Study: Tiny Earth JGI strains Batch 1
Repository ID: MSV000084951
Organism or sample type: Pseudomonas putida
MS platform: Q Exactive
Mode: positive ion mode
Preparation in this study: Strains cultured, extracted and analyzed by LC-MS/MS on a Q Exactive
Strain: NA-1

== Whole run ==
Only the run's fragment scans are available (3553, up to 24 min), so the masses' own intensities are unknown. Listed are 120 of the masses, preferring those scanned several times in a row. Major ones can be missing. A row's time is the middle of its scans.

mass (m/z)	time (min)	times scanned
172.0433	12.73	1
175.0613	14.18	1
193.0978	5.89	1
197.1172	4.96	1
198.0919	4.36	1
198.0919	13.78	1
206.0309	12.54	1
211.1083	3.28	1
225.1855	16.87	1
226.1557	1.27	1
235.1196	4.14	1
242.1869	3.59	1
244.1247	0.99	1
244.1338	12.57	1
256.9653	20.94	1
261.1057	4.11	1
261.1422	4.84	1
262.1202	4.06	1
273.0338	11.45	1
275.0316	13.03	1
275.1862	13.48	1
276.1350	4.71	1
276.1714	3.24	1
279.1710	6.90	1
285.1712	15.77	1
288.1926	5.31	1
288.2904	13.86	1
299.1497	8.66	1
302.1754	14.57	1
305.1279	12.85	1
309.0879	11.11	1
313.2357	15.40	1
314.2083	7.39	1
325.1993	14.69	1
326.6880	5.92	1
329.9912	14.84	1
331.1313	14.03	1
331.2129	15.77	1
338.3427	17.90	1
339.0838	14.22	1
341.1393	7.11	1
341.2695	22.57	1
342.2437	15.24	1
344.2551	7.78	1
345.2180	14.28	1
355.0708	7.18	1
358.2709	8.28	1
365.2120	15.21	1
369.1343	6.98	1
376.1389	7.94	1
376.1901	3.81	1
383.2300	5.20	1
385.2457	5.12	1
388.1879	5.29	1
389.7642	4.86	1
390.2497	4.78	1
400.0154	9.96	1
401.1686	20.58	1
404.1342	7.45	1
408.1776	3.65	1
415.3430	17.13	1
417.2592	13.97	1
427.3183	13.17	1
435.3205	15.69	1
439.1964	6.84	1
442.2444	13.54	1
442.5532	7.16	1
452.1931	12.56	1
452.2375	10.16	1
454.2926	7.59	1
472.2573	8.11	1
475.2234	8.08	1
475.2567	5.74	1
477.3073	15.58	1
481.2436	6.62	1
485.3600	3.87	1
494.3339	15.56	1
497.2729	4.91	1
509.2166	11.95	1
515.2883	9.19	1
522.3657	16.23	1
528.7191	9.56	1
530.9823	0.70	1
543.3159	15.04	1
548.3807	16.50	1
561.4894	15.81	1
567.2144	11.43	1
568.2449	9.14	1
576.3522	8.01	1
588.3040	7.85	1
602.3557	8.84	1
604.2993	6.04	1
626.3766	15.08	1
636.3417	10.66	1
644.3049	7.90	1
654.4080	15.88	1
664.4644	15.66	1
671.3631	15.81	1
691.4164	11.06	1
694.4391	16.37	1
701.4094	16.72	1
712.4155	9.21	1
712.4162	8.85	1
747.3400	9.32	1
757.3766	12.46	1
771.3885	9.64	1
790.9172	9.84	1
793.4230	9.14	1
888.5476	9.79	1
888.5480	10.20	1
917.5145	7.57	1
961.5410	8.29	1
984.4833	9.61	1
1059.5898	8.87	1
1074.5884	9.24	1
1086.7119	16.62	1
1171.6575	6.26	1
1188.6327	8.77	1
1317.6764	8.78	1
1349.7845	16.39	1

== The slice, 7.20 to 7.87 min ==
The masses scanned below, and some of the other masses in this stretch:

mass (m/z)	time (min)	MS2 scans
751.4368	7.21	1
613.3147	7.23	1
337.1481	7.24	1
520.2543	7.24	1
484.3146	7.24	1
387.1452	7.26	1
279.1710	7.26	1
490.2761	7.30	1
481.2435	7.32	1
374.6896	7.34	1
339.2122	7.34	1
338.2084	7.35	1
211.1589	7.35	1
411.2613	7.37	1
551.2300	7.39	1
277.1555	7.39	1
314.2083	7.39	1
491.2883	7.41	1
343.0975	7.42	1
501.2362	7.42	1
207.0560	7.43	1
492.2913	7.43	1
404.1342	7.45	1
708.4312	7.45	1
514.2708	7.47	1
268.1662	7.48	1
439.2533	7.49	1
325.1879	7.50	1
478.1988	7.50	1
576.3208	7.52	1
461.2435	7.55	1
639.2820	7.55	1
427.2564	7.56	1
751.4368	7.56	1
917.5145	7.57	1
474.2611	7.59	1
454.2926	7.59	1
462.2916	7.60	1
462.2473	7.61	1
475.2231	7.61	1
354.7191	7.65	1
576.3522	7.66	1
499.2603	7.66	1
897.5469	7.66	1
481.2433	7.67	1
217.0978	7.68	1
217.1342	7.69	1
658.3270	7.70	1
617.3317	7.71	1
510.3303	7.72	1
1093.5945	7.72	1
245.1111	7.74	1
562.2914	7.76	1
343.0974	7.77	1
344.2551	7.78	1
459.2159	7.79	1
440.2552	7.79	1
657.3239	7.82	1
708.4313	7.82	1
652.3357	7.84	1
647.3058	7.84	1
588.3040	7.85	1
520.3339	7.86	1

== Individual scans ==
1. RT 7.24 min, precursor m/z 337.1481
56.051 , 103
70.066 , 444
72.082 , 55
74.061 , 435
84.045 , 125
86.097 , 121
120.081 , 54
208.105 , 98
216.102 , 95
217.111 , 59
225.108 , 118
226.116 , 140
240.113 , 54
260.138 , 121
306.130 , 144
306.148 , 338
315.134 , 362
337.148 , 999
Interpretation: Losses from the precursor: C5H7NO3 to 208.105. Small ions: 120.081 C8H10N+, 86.097 C5H12N+, 84.045 C4H6NO+, 72.082 C4H10N+, 70.066 C4H8N+. Often a marker: 86.097 (leucine or isoleucine immonium), 84.045 (glutamate or glutamine fragment), 70.066 (proline immonium); isomers are possible.

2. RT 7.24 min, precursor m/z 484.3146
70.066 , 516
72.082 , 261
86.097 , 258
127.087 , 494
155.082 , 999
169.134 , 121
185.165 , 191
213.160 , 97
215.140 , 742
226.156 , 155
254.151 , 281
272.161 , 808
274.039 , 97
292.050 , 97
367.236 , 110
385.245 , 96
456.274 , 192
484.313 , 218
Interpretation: C23H42N5O6+; most likely C23H41N5O6 as [M+H]+. No structure assigned. Likely class: Polypeptides.
Candidates for C23H41N5O6 [M+H]+, with the chance of each: CC(C)CC(NC(=O)C(N)C(C)C)C(=O)NCC(=O)N1CCCC1C(=O)NC(C(=O)O)C(C)C 47%; CCC(C)C(NC(=O)C(N)C(C)C)C(=O)NCC(=O)N1CCCC1C(=O)NC(C(=O)O)C(C)C (in silico) 4%; CCC(C)C(N)C(=O)NC(C(=O)NCC(=O)N1CCCC1C(=O)NC(C(=O)O)C(C)C)C(C)C (in silico) 4%; something else 45%
Assigned peaks: 484.313 = C23H42N5O6+ precursor; 385.245 = C18H33N4O5+ loss of C5H9NO; 367.236 = C18H31N4O4+; 272.161 = C12H22N3O4+; 254.151 = C12H20N3O3+; 226.156 = C11H20N3O2+; 215.140 = C10H19N2O3+; 213.160 = C11H21N2O2+; 185.165 = C10H21N2O+; 169.134 = C9H17N2O+; 155.082 = C7H11N2O2+; 127.087 = C6H11N2O+; 86.097 = C5H12N+; 72.082 = C4H10N+; 70.066 = C4H8N+

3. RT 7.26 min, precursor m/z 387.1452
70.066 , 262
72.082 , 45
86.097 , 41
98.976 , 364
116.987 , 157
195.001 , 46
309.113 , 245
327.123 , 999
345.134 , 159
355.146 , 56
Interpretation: Losses from the precursor: C2H2O to 345.134, C2H4O2 to 327.123.

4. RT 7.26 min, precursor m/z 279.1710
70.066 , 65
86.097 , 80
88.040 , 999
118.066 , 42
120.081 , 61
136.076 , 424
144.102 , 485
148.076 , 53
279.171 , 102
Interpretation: C15H23N2O3+; most likely C15H22N2O3 as [M+H]+. No structure assigned. Likely class: Carboxylic acids and derivatives.
Candidates for C15H22N2O3 [M+H]+, with the chance of each: CC(C)CC(NCCC(=O)c1ccccc1N)C(=O)O (in silico) 6%; 2-[(3-anilino-3-oxopropyl)amino]-4-methylpentanoic acid, CC(C)CC(NCCC(=O)Nc1ccccc1)C(=O)O 6%; something else 88%
Assigned peaks: 279.171 = C15H23N2O3+ precursor; 148.076 = C9H10NO+; 144.102 = C7H14NO2+; 136.076 = C8H10NO+; 120.081 = C8H10N+; 118.066 = C8H8N+; 88.040 = C3H6NO2+; 86.097 = C5H12N+; 70.066 = C4H8N+

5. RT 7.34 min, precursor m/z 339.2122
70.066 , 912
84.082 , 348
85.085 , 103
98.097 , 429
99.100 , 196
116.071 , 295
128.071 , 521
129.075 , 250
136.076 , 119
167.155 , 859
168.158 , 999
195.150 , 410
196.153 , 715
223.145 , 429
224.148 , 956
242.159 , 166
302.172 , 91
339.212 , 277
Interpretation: Small ions: 167.155 C10H19N2+, 136.076 C8H10NO+, 128.071 C6H10NO2+, 116.071 C5H10NO2+, 98.097 C6H12N+, 84.082 C5H10N+. Often a marker: 84.082 (lysine or pipecolate immonium); isomers are possible.

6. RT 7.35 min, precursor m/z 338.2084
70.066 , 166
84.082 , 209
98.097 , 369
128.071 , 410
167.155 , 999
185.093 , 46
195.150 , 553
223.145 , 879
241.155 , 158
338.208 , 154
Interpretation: C17H28N3O4+; most likely C17H27N3O4 as [M+H]+. No structure assigned. Likely class: Carboxylic acids and derivatives.
Assigned peaks: 338.208 = C17H28N3O4+ precursor; 241.155 = C12H21N2O3+ loss of C5H7NO; 223.145 = C12H19N2O2+; 195.150 = C11H19N2O+; 185.093 = C8H13N2O3+; 167.155 = C10H19N2+; 128.071 = C6H10NO2+; 98.097 = C6H12N+; 84.082 = C5H10N+; 70.066 = C4H8N+

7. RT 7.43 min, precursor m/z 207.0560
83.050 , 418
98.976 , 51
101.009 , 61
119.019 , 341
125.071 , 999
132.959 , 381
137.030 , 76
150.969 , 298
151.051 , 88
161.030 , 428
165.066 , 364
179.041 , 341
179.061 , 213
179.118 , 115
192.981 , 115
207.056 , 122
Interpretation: Ion formula probably C13H7N2O+. Much of the strong signal is not assigned to this ion.

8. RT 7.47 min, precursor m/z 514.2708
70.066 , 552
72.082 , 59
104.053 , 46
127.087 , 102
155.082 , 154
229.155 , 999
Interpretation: Small ions: 155.082 C7H11N2O2+, 127.087 C6H11N2O+, 72.082 C4H10N+.

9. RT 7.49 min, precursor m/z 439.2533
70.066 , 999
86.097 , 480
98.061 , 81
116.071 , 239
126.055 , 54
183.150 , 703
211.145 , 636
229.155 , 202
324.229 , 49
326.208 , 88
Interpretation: Small ions: 126.055 C6H8NO2+, 116.071 C5H10NO2+, 98.061 C5H8NO+, 86.097 C5H12N+. Often a marker: 86.097 (leucine or isoleucine immonium); isomers are possible.

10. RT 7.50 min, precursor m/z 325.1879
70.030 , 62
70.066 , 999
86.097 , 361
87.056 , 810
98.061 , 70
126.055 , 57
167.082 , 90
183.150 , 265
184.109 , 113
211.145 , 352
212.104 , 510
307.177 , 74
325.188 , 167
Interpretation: C15H25N4O4+; most likely C15H24N4O4 as [M+H]+. No structure assigned. Likely class: Carboxylic acids and derivatives.
Assigned peaks: 325.188 = C15H25N4O4+ precursor; 307.177 = C15H23N4O3+ loss of H2O; 212.104 = C9H14N3O3+; 211.145 = C11H19N2O2+; 184.109 = C8H14N3O2+; 183.150 = C10H19N2O+; 167.082 = C8H11N2O2+; 126.055 = C6H8NO2+; 98.061 = C5H8NO+; 87.056 = C3H7N2O+; 86.097 = C5H12N+; 70.066 = C4H8N+; 70.030 = C3H4NO+

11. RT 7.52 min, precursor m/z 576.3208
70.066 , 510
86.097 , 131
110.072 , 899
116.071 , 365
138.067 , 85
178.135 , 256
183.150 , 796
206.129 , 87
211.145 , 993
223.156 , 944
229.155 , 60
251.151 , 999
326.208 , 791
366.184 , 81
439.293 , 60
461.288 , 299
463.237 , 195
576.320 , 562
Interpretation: Ion formula probably C26H44N6NaO7+. What was isolated is the M+1 isotope of that ion.

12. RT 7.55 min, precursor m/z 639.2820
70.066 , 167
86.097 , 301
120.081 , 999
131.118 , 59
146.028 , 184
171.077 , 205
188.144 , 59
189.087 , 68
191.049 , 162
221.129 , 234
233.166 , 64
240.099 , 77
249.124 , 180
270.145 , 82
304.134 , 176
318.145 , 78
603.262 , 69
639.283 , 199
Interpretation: C28H43N6O9S+; most likely C28H42N6O9S as [M+H]+. No structure assigned. Likely class: Carboxylic acids and derivatives.
Assigned peaks: 639.283 = C28H43N6O9S+ precursor; 603.262 = C28H39N6O7S+ loss of 2 H2O; 249.124 = C13H17N2O3+; 240.099 = C10H14N3O4+; 233.166 = C14H21N2O+; 221.129 = C12H17N2O2+; 189.087 = C7H13N2O4+; 188.144 = C13H18N+; 171.077 = C7H11N2O3+; 146.028 = C5H8NO2S+; 131.118 = C6H15N2O+; 120.081 = C8H10N+; 86.097 = C5H12N+; 70.066 = C4H8N+

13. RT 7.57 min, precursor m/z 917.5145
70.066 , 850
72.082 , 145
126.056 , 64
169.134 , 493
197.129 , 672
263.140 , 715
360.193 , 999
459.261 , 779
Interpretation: Composition C48H69N8O10+; not identified further. Likely class: Polypeptides.
Assigned peaks: 360.193 = C19H26N3O4+; 263.140 = C14H19N2O3+; 197.129 = C10H17N2O2+; 169.134 = C9H17N2O+; 126.056 = C6H8NO2+; 72.082 = C4H10N+; 70.066 = C4H8N+

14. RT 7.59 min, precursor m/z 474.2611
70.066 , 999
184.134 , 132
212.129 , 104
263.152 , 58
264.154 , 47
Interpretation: C25H36N3O6+; most likely C25H35N3O6 as [M+H]+. No structure assigned.
Assigned peaks: 212.129 = C11H18NO3+; 184.134 = C10H18NO2+; 70.066 = C4H8N+

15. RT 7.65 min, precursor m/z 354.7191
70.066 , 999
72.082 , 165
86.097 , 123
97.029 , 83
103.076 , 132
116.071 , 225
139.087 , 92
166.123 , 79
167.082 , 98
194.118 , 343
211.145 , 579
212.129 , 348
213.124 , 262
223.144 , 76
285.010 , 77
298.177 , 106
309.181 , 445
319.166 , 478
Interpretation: Small ions: 139.087 C7H11N2O+, 116.071 C5H10NO2+, 103.076 C5H11O2+, 97.029 C5H5O2+, 86.097 C5H12N+.

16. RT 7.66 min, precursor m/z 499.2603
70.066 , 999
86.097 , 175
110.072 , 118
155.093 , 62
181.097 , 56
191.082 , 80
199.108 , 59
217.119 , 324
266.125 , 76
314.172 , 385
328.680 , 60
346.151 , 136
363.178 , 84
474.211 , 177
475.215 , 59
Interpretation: Small ions: 155.093 C6H11N4O+, 110.072 C5H8N3+, 86.097 C5H12N+. Often a marker: 86.097 (leucine or isoleucine immonium); isomers are possible.

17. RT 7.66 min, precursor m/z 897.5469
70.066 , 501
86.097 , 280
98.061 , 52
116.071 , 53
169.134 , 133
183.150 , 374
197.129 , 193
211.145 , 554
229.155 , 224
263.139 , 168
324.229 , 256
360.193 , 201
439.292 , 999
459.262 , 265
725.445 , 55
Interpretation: Small ions: 169.134 C9H17N2O+, 116.071 C5H10NO2+, 98.061 C5H8NO+, 86.097 C5H12N+. Often a marker: 86.097 (leucine or isoleucine immonium); isomers are possible.

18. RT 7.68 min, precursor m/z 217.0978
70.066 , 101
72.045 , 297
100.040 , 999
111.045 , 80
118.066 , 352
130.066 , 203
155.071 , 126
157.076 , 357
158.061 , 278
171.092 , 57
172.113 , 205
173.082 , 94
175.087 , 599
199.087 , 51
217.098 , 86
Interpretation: Composition C12H13N2O2+; not identified further.
Assigned peaks: 217.098 = C12H13N2O2+ precursor; 199.087 = C12H11N2O+ loss of H2O; 175.087 = C10H11N2O+ loss of C2H2O; 171.092 = C11H11N2+ loss of CH2O2; 158.061 = C10H8NO+ loss of C2H5NO; 157.076 = C10H9N2+ loss of C2H4O2; 130.066 = C9H8N+ loss of C3H5NO2; 118.066 = C8H8N+ loss of C4H5NO2; 111.045 = C6H7O2+; 100.040 = C4H6NO2+; 72.045 = C3H6NO+; 70.066 = C4H8N+

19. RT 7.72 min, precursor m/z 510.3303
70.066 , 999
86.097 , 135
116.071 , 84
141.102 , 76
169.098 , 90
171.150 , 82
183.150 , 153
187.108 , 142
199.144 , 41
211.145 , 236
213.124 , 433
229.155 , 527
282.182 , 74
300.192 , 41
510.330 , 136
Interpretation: C25H44N5O6+; most likely C25H43N5O6 as [M+H]+. No structure assigned. Likely class: Polypeptides.
Assigned peaks: 510.330 = C25H44N5O6+ precursor; 300.192 = C14H26N3O4+; 282.182 = C14H24N3O3+; 229.155 = C11H21N2O3+; 213.124 = C10H17N2O3+; 211.145 = C11H19N2O2+; 199.144 = C10H19N2O2+; 187.108 = C8H15N2O3+; 183.150 = C10H19N2O+; 171.150 = C9H19N2O+; 169.098 = C8H13N2O2+; 141.102 = C7H13N2O+; 116.071 = C5H10NO2+; 86.097 = C5H12N+; 70.066 = C4H8N+

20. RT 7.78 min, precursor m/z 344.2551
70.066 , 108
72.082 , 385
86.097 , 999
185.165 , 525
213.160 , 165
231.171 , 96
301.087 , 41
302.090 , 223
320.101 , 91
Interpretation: C17H34N3O4+; most likely C17H33N3O4 as [M+H]+. No structure assigned. Likely class: Polypeptides.
Candidates for C17H33N3O4 [M+H]+, with the chance of each: Val-Ile-Ile, CCC(C)C(NC(=O)C(NC(=O)C(N)C(C)C)C(C)CC)C(=O)O 6%; Val-Ile-Leu, CCC(C)C(NC(=O)C(N)C(C)C)C(=O)NC(CC(C)C)C(=O)O 4%; Val-Leu-Ile, CCC(C)C(NC(=O)C(CC(C)C)NC(=O)C(N)C(C)C)C(=O)O 3%; something else 87%
Assigned peaks: 231.171 = C11H23N2O3+; 213.160 = C11H21N2O2+; 185.165 = C10H21N2O+; 86.097 = C5H12N+; 72.082 = C4H10N+; 70.066 = C4H8N+

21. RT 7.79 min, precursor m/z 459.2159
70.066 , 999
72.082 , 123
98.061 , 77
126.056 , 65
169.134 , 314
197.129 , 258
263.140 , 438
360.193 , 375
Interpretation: Small ions: 169.134 C9H17N2O+, 126.056 C6H8NO2+, 98.061 C5H8NO+.

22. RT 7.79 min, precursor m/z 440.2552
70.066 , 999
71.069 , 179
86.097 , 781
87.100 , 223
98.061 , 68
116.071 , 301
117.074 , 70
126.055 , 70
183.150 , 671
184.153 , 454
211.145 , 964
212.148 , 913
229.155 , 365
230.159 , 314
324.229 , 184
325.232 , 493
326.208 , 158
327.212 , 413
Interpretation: Small ions: 126.055 C6H8NO2+, 116.071 C5H10NO2+, 98.061 C5H8NO+, 86.097 C5H12N+. Often a marker: 86.097 (leucine or isoleucine immonium); isomers are possible.

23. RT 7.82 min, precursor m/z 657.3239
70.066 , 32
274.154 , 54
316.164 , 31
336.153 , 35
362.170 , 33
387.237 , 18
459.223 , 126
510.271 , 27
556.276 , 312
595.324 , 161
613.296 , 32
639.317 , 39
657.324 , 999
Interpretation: C30H46N6NaO9+; most likely C30H46N6O9 as [M+Na]+. No structure assigned. Likely class: Polypeptides.
Candidates for C30H46N6O9 [M+Na]+, with the chance of each: CC(C)CC(NC(=O)C1CCCN1C(=O)C1CCC(=O)N1)C(=O)N1CCCC1C(=O)N1CCCC1C(=O)NC(C(=O)O)C(C)O (in silico) 13%; CCC(C)C(NC(=O)C1CCCN1C(=O)C1CCC(=O)N1)C(=O)N1CCCC1C(=O)N1CCCC1C(=O)NC(C(=O)O)C(C)O (in silico) 7%; something else 80%
Assigned peaks: 657.324 = C30H46N6NaO9+ precursor; 595.324 = C29H44N6NaO6+ loss of CH2O3; 556.276 = C26H39N5NaO7+; 362.170 = C16H25N3NaO5+; 316.164 = C15H23N3NaO3+; 274.154 = C13H21N3NaO2+; 70.066 = C4H8N+

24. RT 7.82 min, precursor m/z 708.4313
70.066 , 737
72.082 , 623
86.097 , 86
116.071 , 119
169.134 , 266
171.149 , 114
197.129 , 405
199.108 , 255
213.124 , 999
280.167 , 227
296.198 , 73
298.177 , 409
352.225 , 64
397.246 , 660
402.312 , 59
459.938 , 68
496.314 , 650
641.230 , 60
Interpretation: C34H58N7O9+; most likely C34H57N7O9 as [M+H]+. No structure assigned. Likely class: Polypeptides.
Candidates for C34H57N7O9 [M+H]+, with the chance of each: CC(C)C(NC(=O)C(NC(=O)C1CCCN1C(=O)C(N)C(C)O)C(C)C)C(=O)NC(C(=O)N1CCCC1C(=O)N1CCCC1C(=O)O)C(C)C 49%; something else 51%
Assigned peaks: 496.314 = C24H42N5O6+; 298.177 = C14H24N3O4+; 296.198 = C15H26N3O3+; 280.167 = C14H22N3O3+; 213.124 = C10H17N2O3+; 199.108 = C9H15N2O3+; 197.129 = C10H17N2O2+; 171.149 = C9H19N2O+; 169.134 = C9H17N2O+; 116.071 = C5H10NO2+; 86.097 = C5H12N+; 72.082 = C4H10N+; 70.066 = C4H8N+

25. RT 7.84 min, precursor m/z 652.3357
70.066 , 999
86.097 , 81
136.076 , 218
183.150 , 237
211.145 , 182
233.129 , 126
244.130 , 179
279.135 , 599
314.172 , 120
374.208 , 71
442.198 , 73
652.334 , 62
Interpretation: C34H46N5O8+; most likely C34H45N5O8 as [M+H]+. No structure assigned.
Candidates for C34H45N5O8 [M+H]+, with the chance of each: CC(C)CC(N)C(=O)N1CCCC1C(=O)NC(Cc1ccc(O)cc1)C(=O)N1CCCC1C(=O)NC(Cc1ccc(O)cc1)C(=O)O 45%; CCC(C)C(N)C(=O)N1CCCC1C(=O)NC(Cc1ccc(O)cc1)C(=O)N1CCCC1C(=O)NC(Cc1ccc(O)cc1)C(=O)O (in silico) 5%; something else 50%
Assigned peaks: 652.334 = C34H46N5O8+ precursor; 442.198 = C23H28N3O6+; 314.172 = C14H24N3O5+; 279.135 = C14H19N2O4+; 244.130 = C10H18N3O4+; 233.129 = C13H17N2O2+; 211.145 = C11H19N2O2+; 183.150 = C10H19N2O+; 136.076 = C8H10NO+; 86.097 = C5H12N+; 70.066 = C4H8N+

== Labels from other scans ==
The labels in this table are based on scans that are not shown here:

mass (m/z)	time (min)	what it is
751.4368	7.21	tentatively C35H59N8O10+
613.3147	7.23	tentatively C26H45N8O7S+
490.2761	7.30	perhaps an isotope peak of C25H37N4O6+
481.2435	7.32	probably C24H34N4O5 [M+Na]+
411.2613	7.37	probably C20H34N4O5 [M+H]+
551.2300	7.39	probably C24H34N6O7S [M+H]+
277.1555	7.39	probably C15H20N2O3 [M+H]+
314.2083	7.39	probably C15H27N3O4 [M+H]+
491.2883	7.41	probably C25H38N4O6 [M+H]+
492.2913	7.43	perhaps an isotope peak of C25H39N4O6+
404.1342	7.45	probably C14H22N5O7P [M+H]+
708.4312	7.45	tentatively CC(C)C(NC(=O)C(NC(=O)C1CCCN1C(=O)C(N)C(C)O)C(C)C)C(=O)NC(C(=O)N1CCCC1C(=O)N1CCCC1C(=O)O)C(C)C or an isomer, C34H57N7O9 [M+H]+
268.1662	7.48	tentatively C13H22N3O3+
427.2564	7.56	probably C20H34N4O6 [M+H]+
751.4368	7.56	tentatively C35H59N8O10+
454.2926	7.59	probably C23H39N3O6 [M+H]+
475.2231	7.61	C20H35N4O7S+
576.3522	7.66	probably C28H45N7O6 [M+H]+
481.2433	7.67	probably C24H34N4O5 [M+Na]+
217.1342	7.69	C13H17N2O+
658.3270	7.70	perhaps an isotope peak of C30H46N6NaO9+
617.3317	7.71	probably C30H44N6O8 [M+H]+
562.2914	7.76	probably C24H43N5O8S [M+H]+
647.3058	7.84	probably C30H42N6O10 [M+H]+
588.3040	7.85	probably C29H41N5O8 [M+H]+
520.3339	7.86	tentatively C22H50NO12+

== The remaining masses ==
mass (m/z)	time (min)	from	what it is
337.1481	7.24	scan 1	unassigned
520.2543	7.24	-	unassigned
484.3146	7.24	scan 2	probably C23H41N5O6 [M+H]+
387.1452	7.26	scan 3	unassigned
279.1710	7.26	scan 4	probably C15H22N2O3 [M+H]+
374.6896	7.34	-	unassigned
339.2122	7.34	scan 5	unassigned
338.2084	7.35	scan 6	probably C17H27N3O4 [M+H]+
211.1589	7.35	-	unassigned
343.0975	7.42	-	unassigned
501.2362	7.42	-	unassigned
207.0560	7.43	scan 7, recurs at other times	tentatively C13H7N2O+ (the spectrum may be mixed) (perhaps background, or a peak's tail)
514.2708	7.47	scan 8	unassigned
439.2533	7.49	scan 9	unassigned
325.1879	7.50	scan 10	probably C15H24N4O4 [M+H]+
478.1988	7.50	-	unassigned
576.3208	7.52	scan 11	perhaps an isotope peak of C26H44N6NaO7+
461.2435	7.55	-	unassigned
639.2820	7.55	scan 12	probably C28H42N6O9S [M+H]+
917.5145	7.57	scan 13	C48H69N8O10+
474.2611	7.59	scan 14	probably C25H35N3O6 [M+H]+
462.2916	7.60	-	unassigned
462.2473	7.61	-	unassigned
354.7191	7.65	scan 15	unassigned
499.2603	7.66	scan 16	unassigned
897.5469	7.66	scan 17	unassigned
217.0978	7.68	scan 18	C12H13N2O2+
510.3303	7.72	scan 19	probably C25H43N5O6 [M+H]+
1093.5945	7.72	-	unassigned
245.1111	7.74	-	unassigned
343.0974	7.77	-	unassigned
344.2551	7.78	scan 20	probably C17H33N3O4 [M+H]+
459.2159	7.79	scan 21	unassigned
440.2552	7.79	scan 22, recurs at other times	unassigned (perhaps background, or a peak's tail)
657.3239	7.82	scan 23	probably C30H46N6O9 [M+Na]+
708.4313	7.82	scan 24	probably C34H57N7O9 [M+H]+
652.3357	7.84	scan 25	probably C34H45N5O8 [M+H]+